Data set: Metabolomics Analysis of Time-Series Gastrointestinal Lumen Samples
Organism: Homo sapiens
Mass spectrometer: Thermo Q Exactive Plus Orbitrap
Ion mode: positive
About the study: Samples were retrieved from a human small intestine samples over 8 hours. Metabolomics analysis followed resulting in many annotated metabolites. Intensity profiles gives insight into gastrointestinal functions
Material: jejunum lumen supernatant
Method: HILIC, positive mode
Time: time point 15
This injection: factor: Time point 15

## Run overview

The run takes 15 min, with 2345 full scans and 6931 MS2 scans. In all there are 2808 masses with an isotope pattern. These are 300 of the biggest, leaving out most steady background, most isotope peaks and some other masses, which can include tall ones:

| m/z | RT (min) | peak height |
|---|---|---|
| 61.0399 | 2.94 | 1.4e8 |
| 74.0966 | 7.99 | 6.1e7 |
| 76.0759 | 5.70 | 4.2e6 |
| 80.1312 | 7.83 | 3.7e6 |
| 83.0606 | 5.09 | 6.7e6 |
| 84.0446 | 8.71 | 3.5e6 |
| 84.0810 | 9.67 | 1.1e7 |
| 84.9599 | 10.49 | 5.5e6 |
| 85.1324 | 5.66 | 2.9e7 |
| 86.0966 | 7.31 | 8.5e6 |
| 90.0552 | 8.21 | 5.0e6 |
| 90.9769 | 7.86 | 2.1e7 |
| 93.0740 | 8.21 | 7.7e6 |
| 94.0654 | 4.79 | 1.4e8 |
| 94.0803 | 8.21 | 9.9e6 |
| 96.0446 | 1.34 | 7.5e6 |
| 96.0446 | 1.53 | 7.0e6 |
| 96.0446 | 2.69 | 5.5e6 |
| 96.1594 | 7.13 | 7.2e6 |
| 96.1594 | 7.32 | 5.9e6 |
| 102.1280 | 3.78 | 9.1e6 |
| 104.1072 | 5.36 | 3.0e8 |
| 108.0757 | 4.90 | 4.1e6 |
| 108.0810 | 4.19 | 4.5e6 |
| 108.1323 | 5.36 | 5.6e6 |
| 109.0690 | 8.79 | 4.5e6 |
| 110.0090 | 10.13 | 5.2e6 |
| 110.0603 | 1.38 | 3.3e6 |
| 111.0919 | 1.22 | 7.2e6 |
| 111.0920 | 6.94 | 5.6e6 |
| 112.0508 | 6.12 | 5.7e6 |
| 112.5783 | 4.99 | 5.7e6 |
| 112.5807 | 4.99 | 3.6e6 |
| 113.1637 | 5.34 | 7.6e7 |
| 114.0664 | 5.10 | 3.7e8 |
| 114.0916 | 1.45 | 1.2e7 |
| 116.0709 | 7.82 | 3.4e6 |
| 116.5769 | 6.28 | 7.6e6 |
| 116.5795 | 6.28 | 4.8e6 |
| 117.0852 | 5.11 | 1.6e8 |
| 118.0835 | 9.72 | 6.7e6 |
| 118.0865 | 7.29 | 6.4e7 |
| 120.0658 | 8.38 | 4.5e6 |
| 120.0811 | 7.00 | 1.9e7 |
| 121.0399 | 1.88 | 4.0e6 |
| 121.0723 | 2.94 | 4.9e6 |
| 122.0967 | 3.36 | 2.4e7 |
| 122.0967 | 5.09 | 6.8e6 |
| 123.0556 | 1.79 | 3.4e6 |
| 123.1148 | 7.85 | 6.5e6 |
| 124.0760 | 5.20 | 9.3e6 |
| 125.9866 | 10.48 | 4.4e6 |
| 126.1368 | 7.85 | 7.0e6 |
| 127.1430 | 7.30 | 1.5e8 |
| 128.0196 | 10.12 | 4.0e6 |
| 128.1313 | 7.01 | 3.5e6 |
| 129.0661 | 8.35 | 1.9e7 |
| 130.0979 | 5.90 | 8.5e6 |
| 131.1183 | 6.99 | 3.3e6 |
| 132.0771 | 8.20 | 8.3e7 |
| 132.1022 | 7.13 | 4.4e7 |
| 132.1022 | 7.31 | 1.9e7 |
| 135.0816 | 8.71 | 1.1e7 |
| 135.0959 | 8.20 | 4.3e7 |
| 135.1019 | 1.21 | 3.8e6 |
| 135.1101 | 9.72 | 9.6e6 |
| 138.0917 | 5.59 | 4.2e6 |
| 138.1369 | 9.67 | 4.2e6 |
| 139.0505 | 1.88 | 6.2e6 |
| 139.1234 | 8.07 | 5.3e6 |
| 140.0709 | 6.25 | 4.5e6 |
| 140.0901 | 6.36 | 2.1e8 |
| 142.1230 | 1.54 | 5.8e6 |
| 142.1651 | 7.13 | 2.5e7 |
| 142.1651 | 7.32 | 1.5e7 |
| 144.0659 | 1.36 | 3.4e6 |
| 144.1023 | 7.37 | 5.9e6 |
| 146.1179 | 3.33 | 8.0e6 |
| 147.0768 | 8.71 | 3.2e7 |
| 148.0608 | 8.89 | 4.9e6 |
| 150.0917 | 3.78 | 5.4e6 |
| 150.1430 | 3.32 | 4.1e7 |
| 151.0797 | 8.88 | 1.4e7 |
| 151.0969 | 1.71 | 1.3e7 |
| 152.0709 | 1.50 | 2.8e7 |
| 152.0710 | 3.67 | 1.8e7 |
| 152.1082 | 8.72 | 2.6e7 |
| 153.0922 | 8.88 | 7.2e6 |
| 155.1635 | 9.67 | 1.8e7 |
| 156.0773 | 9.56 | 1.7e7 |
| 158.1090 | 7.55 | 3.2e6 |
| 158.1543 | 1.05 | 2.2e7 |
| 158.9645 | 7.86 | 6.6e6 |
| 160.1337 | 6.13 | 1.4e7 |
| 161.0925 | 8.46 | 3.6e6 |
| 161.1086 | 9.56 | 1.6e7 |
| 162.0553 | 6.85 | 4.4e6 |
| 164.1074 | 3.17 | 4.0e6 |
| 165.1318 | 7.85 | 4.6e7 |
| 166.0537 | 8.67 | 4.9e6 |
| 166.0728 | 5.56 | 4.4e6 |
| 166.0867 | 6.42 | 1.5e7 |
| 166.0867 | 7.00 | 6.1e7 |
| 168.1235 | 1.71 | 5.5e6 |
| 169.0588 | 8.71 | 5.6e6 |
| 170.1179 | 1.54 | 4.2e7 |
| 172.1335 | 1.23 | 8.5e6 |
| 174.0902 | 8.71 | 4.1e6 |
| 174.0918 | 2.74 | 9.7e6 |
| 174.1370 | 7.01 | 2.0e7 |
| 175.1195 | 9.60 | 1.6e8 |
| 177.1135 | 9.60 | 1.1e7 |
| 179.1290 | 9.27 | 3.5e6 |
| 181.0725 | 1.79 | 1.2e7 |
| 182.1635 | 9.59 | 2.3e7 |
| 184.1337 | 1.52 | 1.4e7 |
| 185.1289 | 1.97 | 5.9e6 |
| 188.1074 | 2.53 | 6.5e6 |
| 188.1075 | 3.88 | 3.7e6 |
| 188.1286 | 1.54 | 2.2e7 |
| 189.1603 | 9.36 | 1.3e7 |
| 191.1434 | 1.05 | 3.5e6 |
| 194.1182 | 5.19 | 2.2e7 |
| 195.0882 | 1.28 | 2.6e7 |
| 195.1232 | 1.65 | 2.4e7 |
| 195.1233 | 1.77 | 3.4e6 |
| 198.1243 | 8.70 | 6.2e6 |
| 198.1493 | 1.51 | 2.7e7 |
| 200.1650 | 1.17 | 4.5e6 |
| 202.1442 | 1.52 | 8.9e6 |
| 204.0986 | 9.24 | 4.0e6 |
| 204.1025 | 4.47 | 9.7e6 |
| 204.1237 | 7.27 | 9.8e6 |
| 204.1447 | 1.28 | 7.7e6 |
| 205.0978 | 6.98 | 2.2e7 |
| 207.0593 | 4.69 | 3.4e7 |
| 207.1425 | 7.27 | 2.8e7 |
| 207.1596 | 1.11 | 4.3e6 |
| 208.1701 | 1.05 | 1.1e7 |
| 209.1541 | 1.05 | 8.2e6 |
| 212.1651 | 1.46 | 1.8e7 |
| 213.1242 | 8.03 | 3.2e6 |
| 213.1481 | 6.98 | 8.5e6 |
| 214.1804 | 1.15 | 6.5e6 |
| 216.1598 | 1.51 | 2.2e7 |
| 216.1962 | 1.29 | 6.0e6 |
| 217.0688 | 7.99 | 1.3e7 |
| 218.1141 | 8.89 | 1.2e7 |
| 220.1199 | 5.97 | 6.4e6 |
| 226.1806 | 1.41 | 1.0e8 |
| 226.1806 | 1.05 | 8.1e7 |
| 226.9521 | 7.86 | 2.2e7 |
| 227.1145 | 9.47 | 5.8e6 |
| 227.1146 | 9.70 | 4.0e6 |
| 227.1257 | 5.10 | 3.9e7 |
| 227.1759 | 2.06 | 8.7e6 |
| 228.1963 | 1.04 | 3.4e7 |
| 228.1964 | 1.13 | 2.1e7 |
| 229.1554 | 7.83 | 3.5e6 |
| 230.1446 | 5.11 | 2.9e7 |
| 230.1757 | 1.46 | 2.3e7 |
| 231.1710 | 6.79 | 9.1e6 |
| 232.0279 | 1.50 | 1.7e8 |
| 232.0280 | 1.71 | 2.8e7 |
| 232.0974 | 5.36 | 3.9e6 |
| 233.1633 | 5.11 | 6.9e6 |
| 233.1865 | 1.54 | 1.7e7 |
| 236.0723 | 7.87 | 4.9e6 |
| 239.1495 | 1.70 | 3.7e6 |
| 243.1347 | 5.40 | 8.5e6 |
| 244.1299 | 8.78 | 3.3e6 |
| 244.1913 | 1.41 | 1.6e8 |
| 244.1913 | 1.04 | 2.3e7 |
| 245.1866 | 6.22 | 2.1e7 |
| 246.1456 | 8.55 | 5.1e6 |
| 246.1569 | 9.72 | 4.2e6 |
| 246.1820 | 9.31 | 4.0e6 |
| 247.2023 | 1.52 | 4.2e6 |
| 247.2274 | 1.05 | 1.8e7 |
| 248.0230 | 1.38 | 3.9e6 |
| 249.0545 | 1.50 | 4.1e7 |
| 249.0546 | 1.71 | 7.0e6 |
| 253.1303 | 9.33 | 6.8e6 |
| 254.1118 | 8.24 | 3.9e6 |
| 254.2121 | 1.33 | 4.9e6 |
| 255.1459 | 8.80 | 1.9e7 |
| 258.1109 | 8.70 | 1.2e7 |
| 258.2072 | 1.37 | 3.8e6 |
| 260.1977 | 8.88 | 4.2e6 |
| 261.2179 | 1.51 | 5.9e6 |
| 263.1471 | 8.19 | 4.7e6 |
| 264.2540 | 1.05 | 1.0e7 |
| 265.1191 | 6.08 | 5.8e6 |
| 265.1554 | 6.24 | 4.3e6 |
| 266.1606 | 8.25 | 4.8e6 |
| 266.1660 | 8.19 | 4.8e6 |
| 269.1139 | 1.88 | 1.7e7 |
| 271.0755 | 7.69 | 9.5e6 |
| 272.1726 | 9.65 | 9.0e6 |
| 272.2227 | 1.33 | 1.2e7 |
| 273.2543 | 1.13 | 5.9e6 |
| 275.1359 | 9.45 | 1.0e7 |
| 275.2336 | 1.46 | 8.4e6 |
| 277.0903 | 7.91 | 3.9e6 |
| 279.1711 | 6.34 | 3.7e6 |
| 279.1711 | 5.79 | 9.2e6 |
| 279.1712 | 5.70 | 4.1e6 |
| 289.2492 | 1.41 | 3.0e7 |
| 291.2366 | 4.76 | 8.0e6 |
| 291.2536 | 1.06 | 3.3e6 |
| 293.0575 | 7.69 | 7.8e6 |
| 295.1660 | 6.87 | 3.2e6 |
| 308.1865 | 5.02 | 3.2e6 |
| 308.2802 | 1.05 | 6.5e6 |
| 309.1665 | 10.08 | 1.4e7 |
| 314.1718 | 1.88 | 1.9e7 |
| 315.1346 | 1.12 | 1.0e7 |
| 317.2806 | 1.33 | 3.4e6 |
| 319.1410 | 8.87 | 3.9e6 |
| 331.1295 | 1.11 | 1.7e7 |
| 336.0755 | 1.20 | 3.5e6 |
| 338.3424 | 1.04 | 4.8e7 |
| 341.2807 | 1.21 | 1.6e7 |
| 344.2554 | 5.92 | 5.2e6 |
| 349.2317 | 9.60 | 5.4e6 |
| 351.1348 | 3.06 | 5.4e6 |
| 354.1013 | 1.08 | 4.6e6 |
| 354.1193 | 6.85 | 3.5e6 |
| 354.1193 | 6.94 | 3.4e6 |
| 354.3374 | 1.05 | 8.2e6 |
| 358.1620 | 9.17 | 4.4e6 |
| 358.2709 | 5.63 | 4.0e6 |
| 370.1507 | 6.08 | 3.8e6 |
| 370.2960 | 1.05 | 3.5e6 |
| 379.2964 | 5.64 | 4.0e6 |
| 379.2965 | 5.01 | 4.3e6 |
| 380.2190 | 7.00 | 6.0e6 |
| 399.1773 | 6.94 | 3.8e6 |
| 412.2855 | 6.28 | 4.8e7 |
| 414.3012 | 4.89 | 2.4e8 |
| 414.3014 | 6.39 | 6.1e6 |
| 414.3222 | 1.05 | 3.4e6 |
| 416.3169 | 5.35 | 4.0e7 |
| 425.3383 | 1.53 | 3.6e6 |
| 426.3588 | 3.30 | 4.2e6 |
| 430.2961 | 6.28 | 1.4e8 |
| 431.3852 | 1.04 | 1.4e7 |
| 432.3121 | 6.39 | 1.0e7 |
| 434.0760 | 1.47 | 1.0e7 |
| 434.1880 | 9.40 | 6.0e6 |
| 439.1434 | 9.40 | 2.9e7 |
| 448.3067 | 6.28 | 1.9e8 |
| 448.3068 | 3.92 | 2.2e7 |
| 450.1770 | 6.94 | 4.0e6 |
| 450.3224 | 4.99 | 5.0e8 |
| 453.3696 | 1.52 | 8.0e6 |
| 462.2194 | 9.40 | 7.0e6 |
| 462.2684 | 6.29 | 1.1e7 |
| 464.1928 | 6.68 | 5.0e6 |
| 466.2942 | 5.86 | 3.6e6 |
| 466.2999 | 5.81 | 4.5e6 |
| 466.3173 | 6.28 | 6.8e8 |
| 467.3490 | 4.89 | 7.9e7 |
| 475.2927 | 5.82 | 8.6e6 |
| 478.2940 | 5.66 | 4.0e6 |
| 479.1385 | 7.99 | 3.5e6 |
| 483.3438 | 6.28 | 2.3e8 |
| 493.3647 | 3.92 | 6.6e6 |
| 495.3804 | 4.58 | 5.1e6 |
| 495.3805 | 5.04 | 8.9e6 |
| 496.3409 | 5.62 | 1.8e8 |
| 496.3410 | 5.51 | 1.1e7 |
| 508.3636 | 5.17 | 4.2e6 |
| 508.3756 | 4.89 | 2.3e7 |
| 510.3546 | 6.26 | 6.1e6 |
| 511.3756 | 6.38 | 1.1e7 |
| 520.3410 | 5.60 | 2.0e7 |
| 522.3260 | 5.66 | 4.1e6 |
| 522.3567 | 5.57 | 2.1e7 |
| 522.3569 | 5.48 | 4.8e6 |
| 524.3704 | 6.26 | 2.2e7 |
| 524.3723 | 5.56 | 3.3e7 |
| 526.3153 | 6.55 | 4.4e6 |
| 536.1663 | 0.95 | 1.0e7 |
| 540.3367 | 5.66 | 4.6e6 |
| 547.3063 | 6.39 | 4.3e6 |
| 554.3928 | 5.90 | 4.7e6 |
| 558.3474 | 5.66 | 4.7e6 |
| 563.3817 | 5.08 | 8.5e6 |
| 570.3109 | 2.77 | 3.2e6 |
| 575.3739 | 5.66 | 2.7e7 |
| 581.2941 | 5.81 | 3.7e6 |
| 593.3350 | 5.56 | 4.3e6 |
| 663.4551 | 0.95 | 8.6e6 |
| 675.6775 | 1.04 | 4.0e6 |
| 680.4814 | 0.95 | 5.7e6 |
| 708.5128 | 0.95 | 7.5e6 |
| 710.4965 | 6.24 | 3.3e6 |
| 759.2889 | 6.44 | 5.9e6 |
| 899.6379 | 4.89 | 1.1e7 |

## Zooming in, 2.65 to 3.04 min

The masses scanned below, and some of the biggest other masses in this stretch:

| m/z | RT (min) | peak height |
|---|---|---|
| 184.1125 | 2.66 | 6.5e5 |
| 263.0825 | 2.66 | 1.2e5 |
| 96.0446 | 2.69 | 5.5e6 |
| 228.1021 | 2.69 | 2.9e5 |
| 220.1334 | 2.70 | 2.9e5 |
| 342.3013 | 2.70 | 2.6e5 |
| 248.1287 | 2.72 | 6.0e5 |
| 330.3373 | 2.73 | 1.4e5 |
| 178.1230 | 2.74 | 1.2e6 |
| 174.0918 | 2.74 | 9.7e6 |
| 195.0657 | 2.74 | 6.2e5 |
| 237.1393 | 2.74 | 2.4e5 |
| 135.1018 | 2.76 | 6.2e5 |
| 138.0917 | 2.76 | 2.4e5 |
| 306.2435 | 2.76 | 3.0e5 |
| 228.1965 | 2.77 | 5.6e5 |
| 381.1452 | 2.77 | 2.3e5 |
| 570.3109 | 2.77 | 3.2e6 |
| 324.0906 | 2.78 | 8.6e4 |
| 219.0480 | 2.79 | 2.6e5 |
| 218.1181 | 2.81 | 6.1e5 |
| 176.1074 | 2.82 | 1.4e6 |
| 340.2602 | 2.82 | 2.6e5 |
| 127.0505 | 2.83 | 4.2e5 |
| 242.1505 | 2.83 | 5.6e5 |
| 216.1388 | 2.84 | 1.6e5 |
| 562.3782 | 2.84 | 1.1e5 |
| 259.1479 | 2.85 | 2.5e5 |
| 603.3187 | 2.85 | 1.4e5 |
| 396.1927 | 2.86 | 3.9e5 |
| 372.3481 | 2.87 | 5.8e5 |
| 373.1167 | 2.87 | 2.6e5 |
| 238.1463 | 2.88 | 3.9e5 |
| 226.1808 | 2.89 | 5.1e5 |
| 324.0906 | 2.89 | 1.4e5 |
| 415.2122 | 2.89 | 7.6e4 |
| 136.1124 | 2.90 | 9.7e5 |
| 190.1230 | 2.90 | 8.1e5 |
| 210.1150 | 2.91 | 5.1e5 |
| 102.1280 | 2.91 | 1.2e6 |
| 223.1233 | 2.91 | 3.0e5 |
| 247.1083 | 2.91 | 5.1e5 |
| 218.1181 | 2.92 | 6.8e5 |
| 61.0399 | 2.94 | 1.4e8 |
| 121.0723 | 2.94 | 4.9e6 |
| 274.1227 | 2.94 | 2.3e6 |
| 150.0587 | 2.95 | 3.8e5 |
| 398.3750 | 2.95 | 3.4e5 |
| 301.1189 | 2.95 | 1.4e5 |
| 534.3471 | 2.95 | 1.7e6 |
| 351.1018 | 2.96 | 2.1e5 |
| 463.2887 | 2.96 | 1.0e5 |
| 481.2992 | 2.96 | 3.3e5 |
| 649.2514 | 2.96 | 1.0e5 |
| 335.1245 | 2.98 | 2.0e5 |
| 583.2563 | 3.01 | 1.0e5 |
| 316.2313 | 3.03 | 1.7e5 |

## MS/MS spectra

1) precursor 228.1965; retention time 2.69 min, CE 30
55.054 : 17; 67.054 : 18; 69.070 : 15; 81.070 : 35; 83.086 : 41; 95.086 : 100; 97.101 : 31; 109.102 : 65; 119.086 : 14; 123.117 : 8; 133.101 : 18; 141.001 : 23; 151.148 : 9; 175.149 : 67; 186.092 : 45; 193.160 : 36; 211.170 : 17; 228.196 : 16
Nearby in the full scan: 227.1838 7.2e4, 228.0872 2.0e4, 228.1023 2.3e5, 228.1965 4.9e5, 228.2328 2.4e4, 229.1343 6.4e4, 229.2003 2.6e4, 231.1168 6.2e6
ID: Composition C13H26NO2+; not identified further. Estimated probability 1.00. Likely class: Fatty Acyls.
Fragment ions: 55.054: C4H7+; 67.054: C5H7+; 69.070: C5H9+; 81.070: C6H9+; 83.086: C6H11+; 95.086: C7H11+; 97.101: C7H13+; 109.102: C8H13+; 119.086: C9H11+; 123.117: C9H15+; 133.101: C10H13+; 151.148: C11H19+ (loss of C2H7NO2); 175.149: C13H19+ (loss of 2 H2O + NH3); 193.160: C13H21O+ (loss of H2O + NH3); 211.170: C13H23O2+ (loss of NH3); 228.196: C13H26NO2+ precursor

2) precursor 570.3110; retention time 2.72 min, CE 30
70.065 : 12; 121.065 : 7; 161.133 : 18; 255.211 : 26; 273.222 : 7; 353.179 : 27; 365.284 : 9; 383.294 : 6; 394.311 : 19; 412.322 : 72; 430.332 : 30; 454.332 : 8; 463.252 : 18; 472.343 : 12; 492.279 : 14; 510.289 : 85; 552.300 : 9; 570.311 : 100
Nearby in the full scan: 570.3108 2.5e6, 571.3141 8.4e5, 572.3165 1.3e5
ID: Ion C29H48NO8S+, likely [M+H]+ of C29H47NO8S; structure open. Estimated probability 0.96. Likely class: Steroids and steroid derivatives.
Fragment ions: 70.065: C4H8N+; 121.065: C8H9O+; 161.133: C12H17+; 255.211: C19H27+; 273.222: C19H29O+; 353.179: C19H29O4S+; 365.284: C26H37O+; 394.311: C27H40NO+; 412.322: C27H42NO2+; 430.332: C27H44NO3+; 463.252: C26H39O5S+; 472.343: C29H46NO4+ (loss of H2O4S); 492.279: C27H42NO5S+ (loss of C2H6O3); 510.289: C27H44NO6S+ (loss of C2H4O2); 552.300: C29H46NO7S+ (loss of H2O); 570.311: C29H48NO8S+ precursor

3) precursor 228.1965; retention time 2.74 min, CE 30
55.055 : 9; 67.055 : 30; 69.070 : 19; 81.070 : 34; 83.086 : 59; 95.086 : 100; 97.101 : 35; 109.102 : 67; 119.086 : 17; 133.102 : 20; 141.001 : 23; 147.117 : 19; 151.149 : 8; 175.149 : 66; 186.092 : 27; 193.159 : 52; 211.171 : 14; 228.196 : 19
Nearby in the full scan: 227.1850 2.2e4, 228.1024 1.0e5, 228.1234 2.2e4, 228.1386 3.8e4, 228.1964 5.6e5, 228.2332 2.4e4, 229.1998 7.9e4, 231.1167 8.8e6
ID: Composition C13H26NO2+; not identified further. Estimated probability 1.00. Likely class: Fatty Acyls.
Fragment ions: 55.055: C4H7+; 67.055: C5H7+; 69.070: C5H9+; 81.070: C6H9+; 83.086: C6H11+; 95.086: C7H11+; 97.101: C7H13+; 109.102: C8H13+; 119.086: C9H11+; 133.102: C10H13+; 147.117: C11H15+; 151.149: C11H19+ (loss of C2H7NO2); 175.149: C13H19+ (loss of 2 H2O + NH3); 193.159: C13H21O+ (loss of H2O + NH3); 211.171: C13H23O2+ (loss of NH3); 228.196: C13H26NO2+ precursor

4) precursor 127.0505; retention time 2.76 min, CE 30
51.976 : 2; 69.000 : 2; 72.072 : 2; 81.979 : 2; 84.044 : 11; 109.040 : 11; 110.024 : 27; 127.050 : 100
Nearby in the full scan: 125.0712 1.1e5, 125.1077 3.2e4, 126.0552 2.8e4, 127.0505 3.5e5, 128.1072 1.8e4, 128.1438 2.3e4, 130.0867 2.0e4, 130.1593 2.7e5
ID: Ion C5H7N2O2+, likely [M+H]+ of C5H6N2O2; structure open. Estimated probability 0.99. Likely class: Diazines.
Chance of each structure for C5H6N2O2 [M+H]+: Thymine, Cc1cnc(O)nc1O: 0.32; 6-methyl-1H-pyrimidine-2,4-dione, Cc1cc(=O)[nH]c(=O)[nH]1: 0.07; other: 0.61
Fragment ions: 84.044: C4H6NO+ (loss of HNCO); 109.040: C5H5N2O+ (loss of H2O); 110.024: C5H4NO2+ (loss of NH3); 127.050: C5H7N2O2+ precursor

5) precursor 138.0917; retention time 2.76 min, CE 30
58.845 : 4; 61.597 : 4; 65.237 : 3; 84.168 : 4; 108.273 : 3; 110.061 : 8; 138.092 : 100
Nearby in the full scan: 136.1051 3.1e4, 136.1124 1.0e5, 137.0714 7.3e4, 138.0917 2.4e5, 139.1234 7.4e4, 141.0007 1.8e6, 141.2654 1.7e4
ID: Composition C8H12NO+; not identified further. A better scan would help confirm this.

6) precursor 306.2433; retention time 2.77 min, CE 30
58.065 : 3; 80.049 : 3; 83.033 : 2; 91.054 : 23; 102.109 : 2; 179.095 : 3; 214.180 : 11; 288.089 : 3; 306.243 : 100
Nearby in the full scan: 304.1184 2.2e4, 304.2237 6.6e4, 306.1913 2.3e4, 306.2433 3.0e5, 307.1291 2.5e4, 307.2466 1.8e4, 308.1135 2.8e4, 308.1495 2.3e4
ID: Composition C19H32NO2+; not identified further. Estimated probability 1.00.
Fragment ions: 58.065: C3H8N+; 80.049: C5H6N+; 91.054: C7H7+; 179.095: C10H13NO2+•; 214.180: C12H24NO2+ (loss of C7H8); 306.243: C19H32NO2+ precursor

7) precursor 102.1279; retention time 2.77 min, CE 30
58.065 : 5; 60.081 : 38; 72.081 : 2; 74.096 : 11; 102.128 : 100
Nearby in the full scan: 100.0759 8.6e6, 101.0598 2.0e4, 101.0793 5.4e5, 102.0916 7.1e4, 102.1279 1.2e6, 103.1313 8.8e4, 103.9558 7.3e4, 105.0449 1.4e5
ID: Composition C6H16N+; not identified further. Estimated probability 1.00. Likely class: Organonitrogen compounds.
Fragment ions: 58.065: C3H8N+ (loss of C3H8); 60.081: C3H10N+ (loss of C3H6); 72.081: C4H10N+ (loss of C2H6); 74.096: C4H12N+ (loss of C2H4); 102.128: C6H16N+ precursor

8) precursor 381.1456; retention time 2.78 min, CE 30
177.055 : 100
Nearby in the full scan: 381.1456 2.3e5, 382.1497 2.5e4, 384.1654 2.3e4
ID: Tentative composition C21H21N2O5+. Estimated probability 0.76.
Fragment ions: 177.055: C10H9O3+

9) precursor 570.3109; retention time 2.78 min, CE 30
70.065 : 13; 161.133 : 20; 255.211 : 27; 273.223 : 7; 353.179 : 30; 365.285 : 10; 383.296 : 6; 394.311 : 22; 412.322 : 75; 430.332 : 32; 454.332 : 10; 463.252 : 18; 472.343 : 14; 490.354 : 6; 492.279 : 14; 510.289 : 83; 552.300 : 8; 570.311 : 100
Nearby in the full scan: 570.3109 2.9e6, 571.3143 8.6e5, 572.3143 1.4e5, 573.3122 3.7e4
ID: Ion C29H48NO8S+, likely [M+H]+ of C29H47NO8S; structure open. Estimated probability 0.96. Likely class: Steroids and steroid derivatives.
Fragment ions: 70.065: C4H8N+; 161.133: C12H17+; 255.211: C19H27+; 273.223: C19H29O+; 353.179: C19H29O4S+; 365.285: C26H37O+; 383.296: C26H39O2+; 394.311: C27H40NO+; 412.322: C27H42NO2+; 430.332: C27H44NO3+; 463.252: C26H39O5S+; 472.343: C29H46NO4+ (loss of H2O4S); 490.354: C29H48NO5+ (loss of SO3); 492.279: C27H42NO5S+ (loss of C2H6O3); 510.289: C27H44NO6S+ (loss of C2H4O2); 552.300: C29H46NO7S+ (loss of H2O); 570.311: C29H48NO8S+ precursor

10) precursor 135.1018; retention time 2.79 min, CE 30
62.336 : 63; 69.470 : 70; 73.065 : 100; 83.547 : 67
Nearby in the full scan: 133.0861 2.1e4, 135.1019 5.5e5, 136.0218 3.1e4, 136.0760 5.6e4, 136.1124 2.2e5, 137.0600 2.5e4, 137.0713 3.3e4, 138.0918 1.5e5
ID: Composition C6H15O3+; not identified further. A better scan would help confirm this. Some main peaks are unassigned, so the spectrum may be mixed.

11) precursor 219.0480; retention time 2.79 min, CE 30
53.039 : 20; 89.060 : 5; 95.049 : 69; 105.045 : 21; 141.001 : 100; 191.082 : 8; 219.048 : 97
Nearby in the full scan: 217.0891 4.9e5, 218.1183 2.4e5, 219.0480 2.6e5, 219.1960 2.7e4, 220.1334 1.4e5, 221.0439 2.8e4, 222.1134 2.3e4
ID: Ion C12H11O2S+, likely [M+H]+ of C12H10O2S; structure open. Estimated probability 1.00. Likely class: Benzene and substituted derivatives.
Chance of each structure for C12H10O2S [M+H]+: Diphenylsulfone, O=S(=O)(c1ccccc1)c1ccccc1: 0.45; other: 0.55
Fragment ions: 53.039: C4H5+; 95.049: C6H7O+; 141.001: C6H5O2S+ (loss of C6H6); 219.048: C12H11O2S+ precursor

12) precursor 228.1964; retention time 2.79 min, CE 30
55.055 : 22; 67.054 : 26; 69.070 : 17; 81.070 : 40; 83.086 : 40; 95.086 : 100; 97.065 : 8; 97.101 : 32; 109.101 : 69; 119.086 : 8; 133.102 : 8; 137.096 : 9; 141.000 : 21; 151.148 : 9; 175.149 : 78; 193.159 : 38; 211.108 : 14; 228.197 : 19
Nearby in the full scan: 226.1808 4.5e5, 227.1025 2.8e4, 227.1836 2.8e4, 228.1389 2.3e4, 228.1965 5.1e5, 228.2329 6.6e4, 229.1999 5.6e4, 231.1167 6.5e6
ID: Composition C13H26NO2+; not identified further. Estimated probability 1.00. Likely class: Fatty Acyls.
Fragment ions: 55.055: C4H7+; 67.054: C5H7+; 69.070: C5H9+; 81.070: C6H9+; 83.086: C6H11+; 95.086: C7H11+; 97.065: C6H9O+; 97.101: C7H13+; 109.101: C8H13+; 119.086: C9H11+; 133.102: C10H13+; 151.148: C11H19+ (loss of C2H7NO2); 175.149: C13H19+ (loss of 2 H2O + NH3); 193.159: C13H21O+ (loss of H2O + NH3); 228.197: C13H26NO2+ precursor

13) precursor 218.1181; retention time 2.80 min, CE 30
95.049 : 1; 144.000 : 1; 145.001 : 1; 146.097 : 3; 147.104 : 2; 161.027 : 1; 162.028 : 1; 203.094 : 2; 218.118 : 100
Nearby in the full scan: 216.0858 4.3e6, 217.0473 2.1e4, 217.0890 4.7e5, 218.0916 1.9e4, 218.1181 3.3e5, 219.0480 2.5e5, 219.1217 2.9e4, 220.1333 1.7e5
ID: Tentative composition C13H16NO2+. Estimated probability 0.51.
Fragment ions: 95.049: C6H7O+; 146.097: C10H12N+ (loss of C3H4O2); 147.104: C10H13N+•; 203.094: C12H13NO2+•; 218.118: C13H16NO2+ precursor

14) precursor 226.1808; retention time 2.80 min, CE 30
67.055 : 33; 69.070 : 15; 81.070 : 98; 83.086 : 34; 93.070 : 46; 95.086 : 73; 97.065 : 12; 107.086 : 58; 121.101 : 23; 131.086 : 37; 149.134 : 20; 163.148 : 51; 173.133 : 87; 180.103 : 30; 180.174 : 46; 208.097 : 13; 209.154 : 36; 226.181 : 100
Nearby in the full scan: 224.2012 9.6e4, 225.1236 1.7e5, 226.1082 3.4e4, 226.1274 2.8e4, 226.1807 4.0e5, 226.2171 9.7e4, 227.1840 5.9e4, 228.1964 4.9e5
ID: Composition C13H24NO2+; not identified further. Estimated probability 0.99.
Fragment ions: 67.055: C5H7+; 69.070: C5H9+; 81.070: C6H9+; 83.086: C6H11+; 93.070: C7H9+; 95.086: C7H11+; 97.065: C6H9O+; 107.086: C8H11+; 121.101: C9H13+; 131.086: C10H11+; 163.148: C12H19+ (loss of CH5NO2); 173.133: C13H17+ (loss of 2 H2O + NH3); 180.174: C12H22N+ (loss of CH2O2); 209.154: C13H21O2+ (loss of NH3); 226.181: C13H24NO2+ precursor

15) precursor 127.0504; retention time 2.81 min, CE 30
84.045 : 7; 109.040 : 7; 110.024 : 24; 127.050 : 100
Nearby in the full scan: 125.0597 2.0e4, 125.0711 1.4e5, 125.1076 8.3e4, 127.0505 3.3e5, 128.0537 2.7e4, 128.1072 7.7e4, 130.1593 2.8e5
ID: Ion C5H7N2O2+, likely [M+H]+ of C5H6N2O2; structure open. Estimated probability 1.00. Likely class: Diazines.
Chance of each structure for C5H6N2O2 [M+H]+: Thymine, Cc1cnc(O)nc1O: 0.32; 6-methyl-1H-pyrimidine-2,4-dione, Cc1cc(=O)[nH]c(=O)[nH]1: 0.07; other: 0.61
Fragment ions: 84.045: C4H6NO+ (loss of HNCO); 109.040: C5H5N2O+ (loss of H2O); 110.024: C5H4NO2+ (loss of NH3); 127.050: C5H7N2O2+ precursor

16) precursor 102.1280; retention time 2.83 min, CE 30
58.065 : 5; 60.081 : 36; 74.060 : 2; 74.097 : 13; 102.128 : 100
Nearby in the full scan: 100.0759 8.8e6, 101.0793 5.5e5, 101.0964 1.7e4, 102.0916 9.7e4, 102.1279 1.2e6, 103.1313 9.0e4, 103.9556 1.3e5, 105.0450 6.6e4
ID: Composition C6H16N+; not identified further. Estimated probability 1.00. Likely class: Organonitrogen compounds.
Fragment ions: 58.065: C3H8N+ (loss of C3H8); 60.081: C3H10N+ (loss of C3H6); 74.097: C4H12N+ (loss of C2H4); 102.128: C6H16N+ precursor

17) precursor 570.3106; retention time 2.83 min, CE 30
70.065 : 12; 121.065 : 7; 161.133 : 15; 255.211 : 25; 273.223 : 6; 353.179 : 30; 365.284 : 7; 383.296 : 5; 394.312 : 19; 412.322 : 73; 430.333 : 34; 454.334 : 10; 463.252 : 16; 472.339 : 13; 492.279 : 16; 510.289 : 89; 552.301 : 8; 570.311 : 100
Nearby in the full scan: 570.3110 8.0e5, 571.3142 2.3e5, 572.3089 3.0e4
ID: Ion C29H48NO8S+, likely [M+H]+ of C29H47NO8S; structure open. Estimated probability 0.96. Likely class: Steroids and steroid derivatives.
Fragment ions: 70.065: C4H8N+; 121.065: C8H9O+; 161.133: C12H17+; 255.211: C19H27+; 273.223: C19H29O+; 353.179: C19H29O4S+; 365.284: C26H37O+; 383.296: C26H39O2+; 394.312: C27H40NO+; 412.322: C27H42NO2+; 430.333: C27H44NO3+; 463.252: C26H39O5S+; 492.279: C27H42NO5S+ (loss of C2H6O3); 510.289: C27H44NO6S+ (loss of C2H4O2); 552.301: C29H46NO7S+ (loss of H2O); 570.311: C29H48NO8S+ precursor

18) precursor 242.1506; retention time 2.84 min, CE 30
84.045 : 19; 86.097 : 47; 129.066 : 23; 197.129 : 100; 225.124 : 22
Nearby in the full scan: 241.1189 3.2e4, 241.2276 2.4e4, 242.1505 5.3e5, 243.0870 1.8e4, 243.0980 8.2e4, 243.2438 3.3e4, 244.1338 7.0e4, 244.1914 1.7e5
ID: [M+H]+ of C11H19N3O3; a weak lead is CC(C)CC1NC(=O)C(CCC(N)=O)NC1=O or something close to it. Estimated probability 0.63. Likely class: Carboxylic acids and derivatives.
Fragment ions: 84.045: C4H6NO+; 86.097: C5H12N+; 129.066: C5H9N2O2+; 197.129: C10H17N2O2+ (loss of CH3NO); 225.124: C11H17N2O3+ (loss of NH3)

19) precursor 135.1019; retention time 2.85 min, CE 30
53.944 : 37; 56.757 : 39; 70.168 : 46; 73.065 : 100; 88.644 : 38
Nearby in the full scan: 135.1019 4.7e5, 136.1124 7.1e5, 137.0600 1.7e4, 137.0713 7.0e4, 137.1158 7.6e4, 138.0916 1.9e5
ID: Composition C6H15O3+; not identified further. A better scan would help confirm this. Some main peaks are unassigned, so the spectrum may be mixed.

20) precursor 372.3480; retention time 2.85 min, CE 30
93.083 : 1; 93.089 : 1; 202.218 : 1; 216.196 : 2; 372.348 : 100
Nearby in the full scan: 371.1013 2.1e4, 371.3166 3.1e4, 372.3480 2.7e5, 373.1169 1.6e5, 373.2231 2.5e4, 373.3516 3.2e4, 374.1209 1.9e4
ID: Ion C22H46NO3+, likely [M]+ of C22H46NO3; structure open. Estimated probability 0.79. Likely class: Fatty Acyls.
Chance of each structure for C22H46NO3 [M]+: C[N+](C)(CCCCCCCCCCO)CCCCCCCCCC(=O)O (in silico): 0.18; other: 0.82
Fragment ions: 202.218: C12H28NO+; 216.196: C12H26NO2+; 372.348: C22H46NO3+ precursor

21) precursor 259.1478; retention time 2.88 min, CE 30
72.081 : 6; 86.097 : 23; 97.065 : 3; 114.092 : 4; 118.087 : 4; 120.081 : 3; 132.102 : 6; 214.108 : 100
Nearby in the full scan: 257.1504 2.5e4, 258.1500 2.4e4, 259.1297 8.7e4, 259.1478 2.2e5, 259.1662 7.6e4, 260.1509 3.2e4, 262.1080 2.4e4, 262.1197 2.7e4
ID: Tentative composition C12H21N2O4+. The selected precursor is its M+2 isotope peak. Estimated probability 0.50.

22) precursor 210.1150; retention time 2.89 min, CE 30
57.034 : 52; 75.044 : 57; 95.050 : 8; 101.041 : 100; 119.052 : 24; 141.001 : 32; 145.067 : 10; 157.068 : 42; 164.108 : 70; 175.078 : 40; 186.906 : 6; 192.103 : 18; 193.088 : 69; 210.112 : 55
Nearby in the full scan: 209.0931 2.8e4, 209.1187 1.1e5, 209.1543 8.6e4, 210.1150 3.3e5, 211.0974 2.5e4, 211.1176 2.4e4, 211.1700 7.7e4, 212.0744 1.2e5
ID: Tentative composition C11H16NO3+.

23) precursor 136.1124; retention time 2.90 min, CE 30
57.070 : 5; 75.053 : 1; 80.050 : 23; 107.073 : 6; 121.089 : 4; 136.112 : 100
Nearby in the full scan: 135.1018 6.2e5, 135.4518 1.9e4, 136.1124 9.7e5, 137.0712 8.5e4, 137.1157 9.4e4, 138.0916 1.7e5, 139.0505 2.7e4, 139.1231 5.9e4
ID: Composition C9H14N+; not identified further. Estimated probability 0.99.
Fragment ions: 57.070: C4H9+ (loss of C5H5N); 80.050: C5H6N+ (loss of C4H8); 107.073: C7H9N+•; 121.089: C8H11N+•; 136.112: C9H14N+ precursor

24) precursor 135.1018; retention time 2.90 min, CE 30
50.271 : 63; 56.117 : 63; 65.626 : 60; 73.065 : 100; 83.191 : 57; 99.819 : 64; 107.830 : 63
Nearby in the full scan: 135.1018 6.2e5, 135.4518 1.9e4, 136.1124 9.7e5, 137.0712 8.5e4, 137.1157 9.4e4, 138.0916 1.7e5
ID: Composition C6H15O3+; not identified further. A better scan would help confirm this. Some main peaks are unassigned, so the spectrum may be mixed.

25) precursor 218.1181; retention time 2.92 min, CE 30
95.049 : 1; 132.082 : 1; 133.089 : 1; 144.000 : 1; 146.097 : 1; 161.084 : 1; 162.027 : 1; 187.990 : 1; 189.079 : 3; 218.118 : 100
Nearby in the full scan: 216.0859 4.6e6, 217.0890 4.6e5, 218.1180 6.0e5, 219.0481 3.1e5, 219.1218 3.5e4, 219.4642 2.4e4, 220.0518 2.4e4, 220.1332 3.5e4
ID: Ion C13H16NO2+, likely [M+H]+ of C13H15NO2; structure open. Estimated probability 0.85.
Chance of each structure for C13H15NO2 [M+H]+: Coumarin 2, CCNc1cc2oc(=O)cc(C)c2cc1C: 0.25; 7-(diethylamino)-1-benzopyran-2-one, CCN(CC)c1ccc2ccc(=O)oc2c1: 0.04; 7-amino-4-methyl-3-propylchromen-2-one, CCCc1c(C)c2ccc(N)cc2oc1=O: 0.03; other: 0.68
Fragment ions: 95.049: C6H7O+; 132.082: C9H10N+ (loss of C4H6O2); 133.089: C9H11N+•; 146.097: C10H12N+ (loss of C3H4O2); 161.084: C10H11NO+•; 189.079: C11H11NO2+•; 218.118: C13H16NO2+ precursor

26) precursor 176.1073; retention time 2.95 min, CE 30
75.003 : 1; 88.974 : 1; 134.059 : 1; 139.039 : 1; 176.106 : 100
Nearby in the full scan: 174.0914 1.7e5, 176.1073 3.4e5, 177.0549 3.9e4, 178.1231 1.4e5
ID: Composition C11H14NO+; not identified further. A better scan would help confirm this.

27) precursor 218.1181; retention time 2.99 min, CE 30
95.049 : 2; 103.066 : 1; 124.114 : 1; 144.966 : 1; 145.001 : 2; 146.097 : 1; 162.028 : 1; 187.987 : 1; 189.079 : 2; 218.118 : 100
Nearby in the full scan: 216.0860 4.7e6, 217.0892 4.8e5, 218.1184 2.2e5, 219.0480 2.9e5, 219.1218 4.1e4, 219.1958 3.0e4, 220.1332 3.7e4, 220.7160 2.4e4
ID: Tentative composition C13H16NO2+.

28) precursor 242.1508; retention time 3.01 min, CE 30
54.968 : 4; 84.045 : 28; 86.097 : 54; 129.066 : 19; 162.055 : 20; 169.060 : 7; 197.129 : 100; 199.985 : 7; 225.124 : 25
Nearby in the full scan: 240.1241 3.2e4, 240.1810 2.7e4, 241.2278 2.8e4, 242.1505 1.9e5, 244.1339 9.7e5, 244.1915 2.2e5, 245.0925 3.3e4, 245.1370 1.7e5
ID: [M+H]+ of C11H19N3O3; a weak lead is CC(C)CC1NC(=O)C(CCC(N)=O)NC1=O or something close to it. Estimated probability 0.62. Likely class: Carboxylic acids and derivatives.
Fragment ions: 84.045: C4H6NO+; 86.097: C5H12N+; 129.066: C5H9N2O2+; 169.060: C7H9N2O3+ (loss of C4H11N); 197.129: C10H17N2O2+ (loss of CH3NO); 225.124: C11H17N2O3+ (loss of NH3)

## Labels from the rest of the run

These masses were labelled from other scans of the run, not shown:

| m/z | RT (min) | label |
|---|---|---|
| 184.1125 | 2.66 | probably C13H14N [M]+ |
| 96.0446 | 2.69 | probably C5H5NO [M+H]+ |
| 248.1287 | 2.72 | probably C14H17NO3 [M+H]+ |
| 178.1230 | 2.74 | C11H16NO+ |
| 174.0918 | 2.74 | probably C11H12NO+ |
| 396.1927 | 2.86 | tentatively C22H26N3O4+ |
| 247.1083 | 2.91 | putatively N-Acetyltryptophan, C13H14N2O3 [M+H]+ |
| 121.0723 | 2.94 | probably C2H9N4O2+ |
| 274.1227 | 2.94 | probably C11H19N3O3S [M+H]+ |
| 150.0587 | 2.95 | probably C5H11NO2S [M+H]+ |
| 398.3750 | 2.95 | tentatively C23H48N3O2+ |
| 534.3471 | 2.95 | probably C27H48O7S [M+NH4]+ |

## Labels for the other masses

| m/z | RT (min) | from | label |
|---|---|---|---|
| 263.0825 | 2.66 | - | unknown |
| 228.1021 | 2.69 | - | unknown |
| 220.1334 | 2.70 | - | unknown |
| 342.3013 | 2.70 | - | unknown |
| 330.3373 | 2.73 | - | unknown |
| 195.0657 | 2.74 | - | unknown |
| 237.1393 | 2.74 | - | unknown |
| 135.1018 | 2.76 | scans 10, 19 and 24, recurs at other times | probably C6H15O3+ (the spectrum may be mixed) (perhaps background, or a peak's tail) |
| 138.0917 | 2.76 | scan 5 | probably C8H12NO+ |
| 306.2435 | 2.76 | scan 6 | C19H32NO2+ |
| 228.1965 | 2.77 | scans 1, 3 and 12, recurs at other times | C13H26NO2+ (perhaps background, or a peak's tail) |
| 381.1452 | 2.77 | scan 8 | tentatively C21H21N2O5+ |
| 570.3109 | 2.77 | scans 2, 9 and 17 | probably C29H47NO8S [M+H]+ |
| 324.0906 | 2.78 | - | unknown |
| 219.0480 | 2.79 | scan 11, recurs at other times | probably C12H10O2S [M+H]+ (perhaps background, or a peak's tail) |
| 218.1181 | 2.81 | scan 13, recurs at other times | tentatively C13H16NO2+ (perhaps background, or a peak's tail) |
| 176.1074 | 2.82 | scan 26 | probably C11H14NO+ |
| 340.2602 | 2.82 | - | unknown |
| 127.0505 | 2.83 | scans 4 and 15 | probably C5H6N2O2 [M+H]+ |
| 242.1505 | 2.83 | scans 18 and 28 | tentatively CC(C)CC1NC(=O)C(CCC(N)=O)NC1=O or an isomer, C11H19N3O3 [M+H]+ |
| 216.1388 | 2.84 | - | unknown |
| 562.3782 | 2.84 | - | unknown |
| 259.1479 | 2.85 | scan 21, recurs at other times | perhaps an isotope peak of C12H21N2O4+ (perhaps background, or a peak's tail) |
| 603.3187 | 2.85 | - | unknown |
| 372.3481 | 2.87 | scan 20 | probably C22H46NO3 [M]+ |
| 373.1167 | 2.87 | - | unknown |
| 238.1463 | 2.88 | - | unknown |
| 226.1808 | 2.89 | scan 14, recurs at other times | C13H24NO2+ (perhaps background, or a peak's tail) |
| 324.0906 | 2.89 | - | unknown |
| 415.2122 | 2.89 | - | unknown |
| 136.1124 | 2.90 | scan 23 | C9H14N+ |
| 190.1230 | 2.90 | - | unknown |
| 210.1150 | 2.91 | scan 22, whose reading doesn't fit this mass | unknown |
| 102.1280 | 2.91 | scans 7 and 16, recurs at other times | C6H16N+ (perhaps background, or a peak's tail) |
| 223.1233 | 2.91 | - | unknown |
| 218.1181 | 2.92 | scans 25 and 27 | probably C13H15NO2 [M+H]+ |
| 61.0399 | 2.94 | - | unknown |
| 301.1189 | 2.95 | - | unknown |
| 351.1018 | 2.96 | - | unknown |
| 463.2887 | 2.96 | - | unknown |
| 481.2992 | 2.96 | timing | probably [M+H-2H2O]+ of the molecule that gives 534.3471 (C27H48O7S) |
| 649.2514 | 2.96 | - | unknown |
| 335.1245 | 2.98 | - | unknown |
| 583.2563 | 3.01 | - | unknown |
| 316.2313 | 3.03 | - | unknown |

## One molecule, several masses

- At 2.95 min, 2 masses probably come from one molecule, C27H48O7S: 534.3471 [M+NH4]+ and 481.2992 [M+H-2H2O]+.